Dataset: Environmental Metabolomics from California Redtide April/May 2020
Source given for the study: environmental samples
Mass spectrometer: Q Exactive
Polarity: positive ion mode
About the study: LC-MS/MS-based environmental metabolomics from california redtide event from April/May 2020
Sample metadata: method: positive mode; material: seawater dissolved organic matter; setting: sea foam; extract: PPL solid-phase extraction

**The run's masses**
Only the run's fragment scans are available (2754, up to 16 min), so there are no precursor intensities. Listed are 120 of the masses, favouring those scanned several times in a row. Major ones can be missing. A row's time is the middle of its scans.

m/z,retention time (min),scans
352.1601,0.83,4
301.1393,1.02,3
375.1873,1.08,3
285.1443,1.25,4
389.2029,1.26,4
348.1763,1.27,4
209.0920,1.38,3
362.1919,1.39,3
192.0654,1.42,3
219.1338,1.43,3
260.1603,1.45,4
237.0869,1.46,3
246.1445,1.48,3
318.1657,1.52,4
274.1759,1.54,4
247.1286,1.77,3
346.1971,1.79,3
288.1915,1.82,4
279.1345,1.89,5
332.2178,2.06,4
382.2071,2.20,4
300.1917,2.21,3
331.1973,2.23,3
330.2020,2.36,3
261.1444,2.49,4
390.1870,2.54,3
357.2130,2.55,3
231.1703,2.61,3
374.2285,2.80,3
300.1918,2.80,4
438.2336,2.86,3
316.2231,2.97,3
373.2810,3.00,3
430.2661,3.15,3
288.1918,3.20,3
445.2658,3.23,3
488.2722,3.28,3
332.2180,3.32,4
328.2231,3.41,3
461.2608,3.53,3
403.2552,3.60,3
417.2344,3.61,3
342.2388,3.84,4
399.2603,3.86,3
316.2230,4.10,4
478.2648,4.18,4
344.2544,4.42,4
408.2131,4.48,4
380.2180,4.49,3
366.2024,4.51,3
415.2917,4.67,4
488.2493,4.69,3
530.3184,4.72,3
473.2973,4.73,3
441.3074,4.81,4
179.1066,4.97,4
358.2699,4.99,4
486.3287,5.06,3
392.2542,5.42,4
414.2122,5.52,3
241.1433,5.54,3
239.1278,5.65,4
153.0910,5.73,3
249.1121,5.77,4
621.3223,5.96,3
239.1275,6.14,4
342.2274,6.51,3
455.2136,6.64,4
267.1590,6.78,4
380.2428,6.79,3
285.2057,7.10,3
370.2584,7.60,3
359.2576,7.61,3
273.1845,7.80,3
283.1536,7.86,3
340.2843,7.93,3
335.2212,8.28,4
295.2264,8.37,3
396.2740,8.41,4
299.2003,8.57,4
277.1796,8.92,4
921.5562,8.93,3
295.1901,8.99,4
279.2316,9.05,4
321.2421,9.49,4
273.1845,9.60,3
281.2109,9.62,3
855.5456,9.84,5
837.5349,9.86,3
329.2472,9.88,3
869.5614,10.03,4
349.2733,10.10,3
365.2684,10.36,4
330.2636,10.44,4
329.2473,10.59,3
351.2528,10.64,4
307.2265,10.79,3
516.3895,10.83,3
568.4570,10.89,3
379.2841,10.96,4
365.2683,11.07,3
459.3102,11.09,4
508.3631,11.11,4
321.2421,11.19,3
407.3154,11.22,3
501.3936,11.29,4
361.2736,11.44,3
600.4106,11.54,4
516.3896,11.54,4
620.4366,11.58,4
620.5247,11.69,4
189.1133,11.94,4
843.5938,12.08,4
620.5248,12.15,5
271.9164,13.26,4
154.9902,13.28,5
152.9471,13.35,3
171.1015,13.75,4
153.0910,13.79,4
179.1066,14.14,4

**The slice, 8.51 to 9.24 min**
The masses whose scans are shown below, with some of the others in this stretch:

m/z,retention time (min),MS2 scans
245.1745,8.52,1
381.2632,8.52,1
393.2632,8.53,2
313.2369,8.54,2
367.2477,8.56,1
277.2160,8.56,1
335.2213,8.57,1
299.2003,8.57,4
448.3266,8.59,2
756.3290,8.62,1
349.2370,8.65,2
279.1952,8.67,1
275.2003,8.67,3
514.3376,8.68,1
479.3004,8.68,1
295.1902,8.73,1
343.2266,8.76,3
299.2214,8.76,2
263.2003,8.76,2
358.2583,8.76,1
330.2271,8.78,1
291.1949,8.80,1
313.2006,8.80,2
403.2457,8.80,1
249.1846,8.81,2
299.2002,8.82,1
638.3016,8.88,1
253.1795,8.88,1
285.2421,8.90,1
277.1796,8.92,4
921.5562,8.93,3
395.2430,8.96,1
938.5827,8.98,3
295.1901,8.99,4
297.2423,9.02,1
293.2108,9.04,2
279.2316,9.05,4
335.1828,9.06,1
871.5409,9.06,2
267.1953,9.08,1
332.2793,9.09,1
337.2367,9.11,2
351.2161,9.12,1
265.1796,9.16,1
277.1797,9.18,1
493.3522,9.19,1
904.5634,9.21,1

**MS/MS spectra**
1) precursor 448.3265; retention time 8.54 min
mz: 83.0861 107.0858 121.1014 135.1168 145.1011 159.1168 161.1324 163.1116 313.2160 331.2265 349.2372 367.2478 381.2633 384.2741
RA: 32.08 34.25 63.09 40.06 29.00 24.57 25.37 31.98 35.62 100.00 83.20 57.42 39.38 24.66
Ranked ion formulas (unconfirmed): C23H46NO7+ 0.83. Under C23H46NO7+: fragment formulas: 384.2741 C21H38NO5+, 381.2633 C22H37O5+, 367.2478 C21H35O5+, 349.2372 C21H33O4+, 331.2265 C21H31O3+, 163.1116 C11H15O+, 161.1324 C12H17+, 159.1168 C12H15+, 135.1168 C10H15+, 107.0858 C8H11+, 83.0861 C6H11+. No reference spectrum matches.

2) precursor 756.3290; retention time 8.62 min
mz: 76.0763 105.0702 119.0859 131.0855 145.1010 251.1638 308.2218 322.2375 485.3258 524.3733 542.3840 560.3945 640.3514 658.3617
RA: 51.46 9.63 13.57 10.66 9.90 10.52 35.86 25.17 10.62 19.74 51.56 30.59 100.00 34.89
Fragments with one fitting formula: 119.0859 C9H11+, 105.0702 C8H9+. No confident formula. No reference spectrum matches.

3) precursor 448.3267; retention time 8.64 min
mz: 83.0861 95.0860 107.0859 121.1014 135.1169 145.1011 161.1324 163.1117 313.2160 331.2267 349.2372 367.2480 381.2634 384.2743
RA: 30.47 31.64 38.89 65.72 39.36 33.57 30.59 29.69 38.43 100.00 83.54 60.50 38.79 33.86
Ranked ion formulas (unconfirmed): C23H46NO7+ 0.83. Under C23H46NO7+: fragments: 384.2743 C21H38NO5+, 381.2634 C22H37O5+, 367.2480 C21H35O5+, 349.2372 C21H33O4+, 331.2267 C21H31O3+, 163.1117 C11H15O+, 161.1324 C12H17+, 135.1169 C10H15+, 107.0859 C8H11+, 95.0860 C7H11+, 83.0861 C6H11+. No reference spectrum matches.

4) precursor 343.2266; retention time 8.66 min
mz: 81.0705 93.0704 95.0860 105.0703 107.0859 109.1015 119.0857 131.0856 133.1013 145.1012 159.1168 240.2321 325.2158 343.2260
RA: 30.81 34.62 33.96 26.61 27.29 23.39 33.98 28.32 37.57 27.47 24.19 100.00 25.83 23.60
Composition C22H31O3+; not identified further.
Chance of each structure for C22H30O3 [M+H]+:
  CC12CCC3C(CC(O)C45CC4CCC35C)C1CCC21C=CC(=O)O1 0.10
  not listed 0.90
Annotated peaks:
  81.0705 C6H9+
  93.0704 C7H9+
  95.0860 C7H11+
  105.0703 C8H9+
  107.0859 C8H11+
  109.1015 C8H13+
  119.0857 C9H11+
  159.1168 C12H15+
  325.2158 C22H29O2+ loss of H2O
  343.2260 C22H31O3+ precursor

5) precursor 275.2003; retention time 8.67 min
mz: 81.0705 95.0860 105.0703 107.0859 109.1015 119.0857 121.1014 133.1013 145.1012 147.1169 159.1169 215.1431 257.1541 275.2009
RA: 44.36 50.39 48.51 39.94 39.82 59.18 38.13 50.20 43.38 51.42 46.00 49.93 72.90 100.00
Composition C18H27O2+; not identified further. Class: Fatty Acyls.
Annotated peaks:
  81.0705 C6H9+
  95.0860 C7H11+
  105.0703 C8H9+
  107.0859 C8H11+
  109.1015 C8H13+
  119.0857 C9H11+
  147.1169 C11H15+
  159.1169 C12H15+
  215.1431 C15H19O+ loss of C3H8O
  275.2009 C18H27O2+ precursor

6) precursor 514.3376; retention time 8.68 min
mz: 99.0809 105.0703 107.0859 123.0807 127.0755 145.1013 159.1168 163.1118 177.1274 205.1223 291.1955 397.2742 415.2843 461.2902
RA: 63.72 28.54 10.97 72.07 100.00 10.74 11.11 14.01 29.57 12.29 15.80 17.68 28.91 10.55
Ion formula probably C27H48NO8+.
Annotated peaks:
  99.0809 C6H11O+
  105.0703 C8H9+
  107.0859 C8H11+
  127.0755 C7H11O2+
  159.1168 C12H15+
  163.1118 C11H15O+
  177.1274 C12H17O+
  205.1223 C13H17O2+
  291.1955 C18H27O3+
  397.2742 C26H37O3+
  415.2843 C26H39O4+
  461.2902 C27H41O6+ loss of 2 H2O + NH3

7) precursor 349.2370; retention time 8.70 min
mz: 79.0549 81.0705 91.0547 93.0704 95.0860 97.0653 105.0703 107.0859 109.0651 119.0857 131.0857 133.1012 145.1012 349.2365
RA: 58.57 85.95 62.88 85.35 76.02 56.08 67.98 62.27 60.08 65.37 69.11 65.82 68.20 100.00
Likely formula C21H32O4 ([M+H]+, ion C21H33O4+).
Annotated peaks:
  79.0549 C6H7+
  81.0705 C6H9+
  91.0547 C7H7+
  93.0704 C7H9+
  95.0860 C7H11+
  97.0653 C6H9O+
  105.0703 C8H9+
  107.0859 C8H11+
  109.0651 C7H9O+
  119.0857 C9H11+
  349.2365 C21H33O4+ precursor

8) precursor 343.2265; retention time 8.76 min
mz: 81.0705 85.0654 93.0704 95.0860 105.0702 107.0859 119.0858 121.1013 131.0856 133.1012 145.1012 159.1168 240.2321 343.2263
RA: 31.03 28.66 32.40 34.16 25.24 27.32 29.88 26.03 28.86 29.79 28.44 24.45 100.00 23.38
Likely Iloprost, CC#CCC(C)C(O)C=CC1C(O)CC2CC(=CCCCC(=O)O)CC21 (C22H32O4, [M+H-H2O]+).
Chance of each structure for C22H32O4 [M+H-H2O]+:
  Iloprost, CC#CCC(C)C(O)C=CC1C(O)CC2CC(=CCCCC(=O)O)CC21 0.78
  not listed 0.22
Annotated peaks:
  81.0705 C6H9+ (*C(C)CC#CC)
  85.0654 C5H9O+
  93.0704 C7H9+
  95.0860 C7H11+
  105.0702 C8H9+
  107.0859 C8H11+
  119.0858 C9H11+
  159.1168 C12H15+
  343.2263 C22H31O3+ precursor

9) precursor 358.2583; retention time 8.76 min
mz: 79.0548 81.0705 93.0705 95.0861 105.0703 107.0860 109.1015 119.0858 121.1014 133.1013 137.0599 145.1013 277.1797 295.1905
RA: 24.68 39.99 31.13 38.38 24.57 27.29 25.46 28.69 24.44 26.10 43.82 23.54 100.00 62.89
Likely formula C19H32O5 ([M+NH4]+, ion C19H36NO5+).
Annotated peaks:
  79.0548 C6H7+
  81.0705 C6H9+
  93.0705 C7H9+
  95.0861 C7H11+
  105.0703 C8H9+
  107.0860 C8H11+
  109.1015 C8H13+
  119.0858 C9H11+
  137.0599 C8H9O2+
  277.1797 C17H25O3+
  295.1905 C17H27O4+

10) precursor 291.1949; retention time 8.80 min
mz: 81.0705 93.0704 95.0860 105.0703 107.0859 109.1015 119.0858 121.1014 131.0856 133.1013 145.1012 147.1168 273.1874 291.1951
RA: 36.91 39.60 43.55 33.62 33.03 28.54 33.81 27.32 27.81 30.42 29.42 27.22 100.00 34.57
Composition C18H27O3+; not identified further.
Annotated peaks:
  81.0705 C6H9+
  93.0704 C7H9+
  95.0860 C7H11+
  105.0703 C8H9+
  107.0859 C8H11+
  109.1015 C8H13+
  119.0858 C9H11+
  147.1168 C11H15+
  291.1951 C18H27O3+ precursor

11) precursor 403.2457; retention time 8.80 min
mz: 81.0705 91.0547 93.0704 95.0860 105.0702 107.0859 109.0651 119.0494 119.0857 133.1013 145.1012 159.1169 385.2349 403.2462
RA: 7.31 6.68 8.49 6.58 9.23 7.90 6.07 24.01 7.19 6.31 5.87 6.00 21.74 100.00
Mass differences fit H2O to 385.2349. Fragments with one fitting formula: 159.1169 C12H15+, 119.0857 C9H11+, 109.0651 C7H9O+, 107.0859 C8H11+, 105.0702 C8H9+, 95.0860 C7H11+, 93.0704 C7H9+, 91.0547 C7H7+. Possible markers: 91.0547 (benzyl or tropylium). Ranked ion formulas (unconfirmed): C22H36NaO5+ 0.23. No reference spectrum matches.

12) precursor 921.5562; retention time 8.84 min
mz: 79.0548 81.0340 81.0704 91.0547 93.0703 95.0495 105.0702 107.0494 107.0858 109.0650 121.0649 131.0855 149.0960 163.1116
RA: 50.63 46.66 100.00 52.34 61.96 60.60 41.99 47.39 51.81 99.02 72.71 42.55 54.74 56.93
Ion formula probably C50H81O15+.
Annotated peaks:
  79.0548 C6H7+
  81.0340 C5H5O+
  81.0704 C6H9+
  91.0547 C7H7+
  93.0703 C7H9+
  95.0495 C6H7O+
  105.0702 C8H9+
  107.0494 C7H7O+
  107.0858 C8H11+
  109.0650 C7H9O+
  121.0649 C8H9O+
  149.0960 C10H13O+
  163.1116 C11H15O+

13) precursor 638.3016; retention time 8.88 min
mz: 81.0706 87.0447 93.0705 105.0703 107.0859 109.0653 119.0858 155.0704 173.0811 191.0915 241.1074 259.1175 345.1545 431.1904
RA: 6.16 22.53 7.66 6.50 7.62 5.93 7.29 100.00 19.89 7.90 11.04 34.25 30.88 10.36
Likely CC(O)CC(=O)OC(C)CC(=O)OC(C)CC(=O)OC(C)CC(=O)OC(C)CC(=O)OC(C)CC(=O)OC(C)CC(=O)O (C28H44O15, [M+NH4]+).
Chance of each structure for C28H44O15 [M+NH4]+:
  CC(O)CC(=O)OC(C)CC(=O)OC(C)CC(=O)OC(C)CC(=O)OC(C)CC(=O)OC(C)CC(=O)OC(C)CC(=O)O 0.72
  not listed 0.28
Annotated peaks:
  81.0706 C6H9+
  87.0447 C4H7O2+
  93.0705 C7H9+
  105.0703 C8H9+
  107.0859 C8H11+
  109.0653 C7H9O+
  119.0858 C9H11+
  155.0704 C8H11O3+
  173.0811 C8H13O4+
  191.0915 C8H15O5+
  241.1074 C12H17O5+
  259.1175 C12H19O6+
  345.1545 C16H25O8+

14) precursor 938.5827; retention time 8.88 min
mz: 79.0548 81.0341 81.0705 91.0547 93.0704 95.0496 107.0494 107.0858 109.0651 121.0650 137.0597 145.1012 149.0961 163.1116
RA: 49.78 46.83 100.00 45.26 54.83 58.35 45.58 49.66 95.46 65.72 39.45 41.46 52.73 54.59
Likely formula C50H80O15 ([M+NH4]+, ion C50H84NO15+).
Annotated peaks:
  79.0548 C6H7+
  81.0341 C5H5O+
  81.0705 C6H9+
  91.0547 C7H7+
  93.0704 C7H9+
  95.0496 C6H7O+
  107.0494 C7H7O+
  107.0858 C8H11+
  109.0651 C7H9O+
  121.0650 C8H9O+
  137.0597 C8H9O2+
  149.0961 C10H13O+
  163.1116 C11H15O+

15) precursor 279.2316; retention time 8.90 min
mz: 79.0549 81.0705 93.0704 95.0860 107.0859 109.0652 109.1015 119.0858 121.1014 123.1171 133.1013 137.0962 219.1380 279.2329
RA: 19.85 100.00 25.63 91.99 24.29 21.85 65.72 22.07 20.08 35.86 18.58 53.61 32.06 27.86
Likely the lipid FA 18:3 (C18H30O2, [M+H]+).
Annotated peaks:
  79.0549 C6H7+
  81.0705 C6H9+
  93.0704 C7H9+
  95.0860 C7H11+
  107.0859 C8H11+
  109.0652 C7H9O+
  109.1015 C8H13+
  119.0858 C9H11+
  123.1171 C9H15+
  137.0962 C9H13O+
  279.2329 C18H31O2+ precursor

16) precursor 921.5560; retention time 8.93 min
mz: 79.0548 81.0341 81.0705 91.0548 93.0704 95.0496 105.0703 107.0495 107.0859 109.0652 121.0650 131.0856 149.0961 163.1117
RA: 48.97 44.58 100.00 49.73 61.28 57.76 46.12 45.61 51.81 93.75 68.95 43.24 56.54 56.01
Comes out with scan 14, and together they fit one molecule, C50H80O15, as [M+NH4]+ there and [M+H]+ here. The ion is then C50H81O15+.
Annotated peaks:
  79.0548 C6H7+
  81.0341 C5H5O+
  81.0705 C6H9+
  91.0548 C7H7+
  93.0704 C7H9+
  95.0496 C6H7O+
  105.0703 C8H9+
  107.0495 C7H7O+
  107.0859 C8H11+
  109.0652 C7H9O+
  121.0650 C8H9O+
  149.0961 C10H13O+
  163.1117 C11H15O+

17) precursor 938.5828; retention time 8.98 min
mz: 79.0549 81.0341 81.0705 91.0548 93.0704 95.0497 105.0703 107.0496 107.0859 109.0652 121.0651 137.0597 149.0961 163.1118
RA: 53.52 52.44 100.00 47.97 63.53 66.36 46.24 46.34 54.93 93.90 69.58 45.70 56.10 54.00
Likely formula C50H80O15 ([M+NH4]+, ion C50H84NO15+).
Annotated peaks:
  79.0549 C6H7+
  81.0341 C5H5O+
  81.0705 C6H9+
  91.0548 C7H7+
  93.0704 C7H9+
  95.0497 C6H7O+
  105.0703 C8H9+
  107.0496 C7H7O+
  107.0859 C8H11+
  109.0652 C7H9O+
  121.0651 C8H9O+
  137.0597 C8H9O2+
  149.0961 C10H13O+
  163.1118 C11H15O+

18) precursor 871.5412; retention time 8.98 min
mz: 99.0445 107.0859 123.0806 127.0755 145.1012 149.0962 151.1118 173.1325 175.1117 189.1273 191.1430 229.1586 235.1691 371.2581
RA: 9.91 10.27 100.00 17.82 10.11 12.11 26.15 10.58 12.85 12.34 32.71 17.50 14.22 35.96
Fragments with one fitting formula: 173.1325 C13H17+, 151.1118 C10H15O+, 149.0962 C10H13O+, 127.0755 C7H11O2+, 107.0859 C8H11+, 99.0445 C5H7O2+. No confident formula. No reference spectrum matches.

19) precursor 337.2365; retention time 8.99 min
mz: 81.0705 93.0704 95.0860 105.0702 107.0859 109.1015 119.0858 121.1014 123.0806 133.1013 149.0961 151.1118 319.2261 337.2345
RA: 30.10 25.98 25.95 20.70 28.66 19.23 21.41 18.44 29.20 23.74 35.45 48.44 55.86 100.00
Mass differences fit H2O to 319.2261. Fragments with one fitting formula: 151.1118 C10H15O+, 149.0961 C10H13O+, 119.0858 C9H11+, 109.1015 C8H13+, 107.0859 C8H11+, 105.0702 C8H9+, 95.0860 C7H11+, 93.0704 C7H9+, 81.0705 C6H9+. No confident formula. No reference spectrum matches.

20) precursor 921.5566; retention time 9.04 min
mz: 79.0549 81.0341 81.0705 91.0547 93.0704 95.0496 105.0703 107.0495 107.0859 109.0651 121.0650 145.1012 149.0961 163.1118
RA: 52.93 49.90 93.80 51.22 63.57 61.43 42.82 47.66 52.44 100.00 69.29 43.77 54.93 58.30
Elutes with scan 14, and together they fit one molecule, C50H80O15, as [M+NH4]+ there and [M+H]+ here. The ion is then C50H81O15+.
Annotated peaks:
  79.0549 C6H7+
  81.0341 C5H5O+
  81.0705 C6H9+
  91.0547 C7H7+
  93.0704 C7H9+
  95.0496 C6H7O+
  105.0703 C8H9+
  107.0495 C7H7O+
  107.0859 C8H11+
  109.0651 C7H9O+
  121.0650 C8H9O+
  149.0961 C10H13O+
  163.1118 C11H15O+

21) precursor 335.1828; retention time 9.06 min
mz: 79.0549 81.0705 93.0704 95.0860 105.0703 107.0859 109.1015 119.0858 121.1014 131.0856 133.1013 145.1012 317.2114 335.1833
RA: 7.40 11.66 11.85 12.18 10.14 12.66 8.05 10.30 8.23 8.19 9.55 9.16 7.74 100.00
Ion formula probably C17H28NaO5+.
Annotated peaks:
  79.0549 C6H7+
  81.0705 C6H9+
  93.0704 C7H9+
  95.0860 C7H11+
  105.0703 C8H9+
  107.0859 C8H11+
  109.1015 C8H13+
  119.0858 C9H11+
  335.1833 C17H28NaO5+ precursor

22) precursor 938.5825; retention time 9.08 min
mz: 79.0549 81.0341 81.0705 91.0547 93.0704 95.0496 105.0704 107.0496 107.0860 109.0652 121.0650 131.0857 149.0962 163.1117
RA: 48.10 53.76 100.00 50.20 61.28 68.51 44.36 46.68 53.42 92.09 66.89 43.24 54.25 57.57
Likely formula C50H80O15 ([M+NH4]+, ion C50H84NO15+).
Annotated peaks:
  79.0549 C6H7+
  81.0341 C5H5O+
  81.0705 C6H9+
  91.0547 C7H7+
  93.0704 C7H9+
  95.0496 C6H7O+
  105.0704 C8H9+
  107.0496 C7H7O+
  107.0860 C8H11+
  109.0652 C7H9O+
  121.0650 C8H9O+
  149.0962 C10H13O+
  163.1117 C11H15O+

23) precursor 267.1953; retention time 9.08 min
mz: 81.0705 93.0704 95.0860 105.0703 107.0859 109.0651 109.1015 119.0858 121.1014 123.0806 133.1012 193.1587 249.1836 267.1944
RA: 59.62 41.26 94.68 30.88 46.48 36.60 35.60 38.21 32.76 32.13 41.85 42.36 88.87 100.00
Likely formula C16H26O3 ([M+H]+, ion C16H27O3+).
Chance of each structure for C16H26O3 [M+H]+:
  9-(5-propylfuran-2-yl)nonanoic acid, CCCc1ccc(CCCCCCCCC(=O)O)o1 0.18
  5-Butyl-2-furanoctanoic acid, CCCCc1ccc(CCCCCCCC(=O)O)o1 0.13
  not listed 0.69
Annotated peaks:
  81.0705 C6H9+
  93.0704 C7H9+
  95.0860 C7H11+
  105.0703 C8H9+
  107.0859 C8H11+
  109.0651 C7H9O+
  109.1015 C8H13+
  119.0858 C9H11+
  193.1587 C13H21O+ loss of C3H6O2
  267.1944 C16H27O3+ precursor

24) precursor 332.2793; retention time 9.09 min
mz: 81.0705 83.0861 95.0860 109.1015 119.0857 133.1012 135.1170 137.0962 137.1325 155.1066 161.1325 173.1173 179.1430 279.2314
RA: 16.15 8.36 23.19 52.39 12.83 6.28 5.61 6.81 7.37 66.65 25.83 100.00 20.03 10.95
Likely formula C18H34O4 ([M+NH4]+, ion C18H38NO4+).
Annotated peaks:
  81.0705 C6H9+
  83.0861 C6H11+
  95.0860 C7H11+
  109.1015 C8H13+
  119.0857 C9H11+
  135.1170 C10H15+
  137.0962 C9H13O+
  137.1325 C10H17+
  155.1066 C9H15O2+
  161.1325 C12H17+
  173.1173 C9H17O3+
  179.1430 C12H19O+
  279.2314 C18H31O2+ loss of 2 H2O + NH3

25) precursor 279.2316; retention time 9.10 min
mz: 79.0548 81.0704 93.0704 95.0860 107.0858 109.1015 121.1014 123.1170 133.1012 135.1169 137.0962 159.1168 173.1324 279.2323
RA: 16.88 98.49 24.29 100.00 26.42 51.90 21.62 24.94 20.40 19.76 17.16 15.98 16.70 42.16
Appears at about the same time as scan 24, and together they fit one molecule, C18H34O4, as [M+NH4]+ there and [M+H-2H2O]+ here. Going by this scan only: Likely the lipid FA 18:3 (C18H30O2, [M+H]+).
Annotated peaks:
  79.0548 C6H7+
  81.0704 C6H9+
  93.0704 C7H9+
  95.0860 C7H11+
  107.0858 C8H11+
  109.1015 C8H13+
  123.1170 C9H15+
  135.1169 C10H15+
  137.0962 C9H13O+
  279.2323 C18H31O2+ precursor

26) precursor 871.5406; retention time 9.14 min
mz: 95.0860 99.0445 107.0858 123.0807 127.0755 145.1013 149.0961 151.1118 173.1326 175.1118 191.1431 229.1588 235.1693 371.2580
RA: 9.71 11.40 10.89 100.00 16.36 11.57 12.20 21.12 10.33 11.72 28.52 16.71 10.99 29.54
Fragments with one fitting formula: 173.1326 C13H17+, 151.1118 C10H15O+, 149.0961 C10H13O+, 127.0755 C7H11O2+, 107.0858 C8H11+, 99.0445 C5H7O2+, 95.0860 C7H11+. No confident formula. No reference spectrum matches.

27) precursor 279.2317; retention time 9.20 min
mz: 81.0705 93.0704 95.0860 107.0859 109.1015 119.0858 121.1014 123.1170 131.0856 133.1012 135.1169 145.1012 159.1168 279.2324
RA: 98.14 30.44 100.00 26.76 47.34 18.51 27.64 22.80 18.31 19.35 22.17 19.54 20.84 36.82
Elutes with scan 24, and together they fit one molecule, C18H34O4, as [M+NH4]+ there and [M+H-2H2O]+ here. Going by this scan only: Likely the lipid FA 18:3 (C18H30O2, [M+H]+).
Annotated peaks:
  81.0705 C6H9+
  93.0704 C7H9+
  95.0860 C7H11+
  107.0859 C8H11+
  109.1015 C8H13+
  119.0858 C9H11+
  123.1170 C9H15+
  135.1169 C10H15+
  279.2324 C18H31O2+ precursor

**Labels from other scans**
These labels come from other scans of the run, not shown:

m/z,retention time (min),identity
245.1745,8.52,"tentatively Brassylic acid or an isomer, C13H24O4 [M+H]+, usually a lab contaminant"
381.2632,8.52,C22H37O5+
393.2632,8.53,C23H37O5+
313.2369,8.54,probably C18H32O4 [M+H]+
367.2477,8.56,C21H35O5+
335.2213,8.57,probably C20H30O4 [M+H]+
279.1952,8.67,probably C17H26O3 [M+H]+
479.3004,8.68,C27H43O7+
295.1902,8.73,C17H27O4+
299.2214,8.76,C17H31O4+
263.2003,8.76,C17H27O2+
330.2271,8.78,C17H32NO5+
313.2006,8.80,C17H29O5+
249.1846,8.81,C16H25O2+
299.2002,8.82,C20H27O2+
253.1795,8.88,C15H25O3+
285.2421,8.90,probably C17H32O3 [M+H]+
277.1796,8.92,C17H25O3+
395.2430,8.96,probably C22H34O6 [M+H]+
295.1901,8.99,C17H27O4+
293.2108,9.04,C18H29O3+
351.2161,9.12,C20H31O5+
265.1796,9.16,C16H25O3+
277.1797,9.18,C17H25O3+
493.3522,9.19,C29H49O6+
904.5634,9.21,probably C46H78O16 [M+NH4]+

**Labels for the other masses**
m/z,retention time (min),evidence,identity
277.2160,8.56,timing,probably [M+H-2H2O]+ of the molecule that gives 313.2369 (C18H32O4)
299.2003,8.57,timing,probably [M+H-2H2O]+ of the molecule that gives 335.2213 (C20H30O4)
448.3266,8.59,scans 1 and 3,unknown
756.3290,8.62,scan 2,unknown
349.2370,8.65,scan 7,probably C21H32O4 [M+H]+
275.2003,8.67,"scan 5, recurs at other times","C18H27O2+ (perhaps background, or a peak's tail)"
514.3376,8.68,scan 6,tentatively C27H48NO8+
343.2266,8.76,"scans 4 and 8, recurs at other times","likely Iloprost, C22H32O4 [M+H-H2O]+ (perhaps background, or a peak's tail)"
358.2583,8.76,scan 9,probably C19H32O5 [M+NH4]+
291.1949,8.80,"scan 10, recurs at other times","C18H27O3+ (perhaps background, or a peak's tail)"
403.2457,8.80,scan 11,unknown
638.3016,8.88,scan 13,"likely CC(O)CC(=O)OC(C)CC(=O)OC(C)CC(=O)OC(C)CC(=O)OC(C)CC(=O)OC(C)CC(=O)OC(C)CC(=O)O, C28H44O15 [M+NH4]+, usually a lab contaminant"
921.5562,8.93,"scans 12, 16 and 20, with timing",probably [M+H]+ of the molecule that gives 938.5827 (C50H80O15)
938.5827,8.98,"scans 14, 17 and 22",probably C50H80O15 [M+NH4]+
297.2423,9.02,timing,probably [M+H-H2O]+ of the molecule that gives 332.2793 (C18H34O4)
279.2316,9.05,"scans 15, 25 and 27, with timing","likely FA 18:3, C18H30O2 [M+H]+, though it may just be [M+H-2H2O]+ of the molecule that gives 332.2793 (C18H34O4)"
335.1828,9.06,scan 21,tentatively C17H28NaO5+
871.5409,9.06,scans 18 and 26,unknown
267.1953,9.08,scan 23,probably C16H26O3 [M+H]+
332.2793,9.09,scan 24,probably C18H34O4 [M+NH4]+
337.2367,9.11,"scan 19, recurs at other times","unknown (perhaps background, or a peak's tail)"

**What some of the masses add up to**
- At 8.54 min, 2 masses probably come from one molecule, C18H32O4: 313.2369 [M+H]+ and 277.2160 [M+H-2H2O]+.
- At 8.57 min, 2 masses probably come from one molecule, C20H30O4: 335.2213 [M+H]+ and 299.2003 [M+H-2H2O]+.
- At 8.98 min, 2 masses probably come from one molecule, C50H80O15: 938.5827 [M+NH4]+ and 921.5562 [M+H]+.
- At 9.09 min, 2 masses probably come from one molecule, C18H34O4: 332.2793 [M+NH4]+ and 297.2423 [M+H-H2O]+.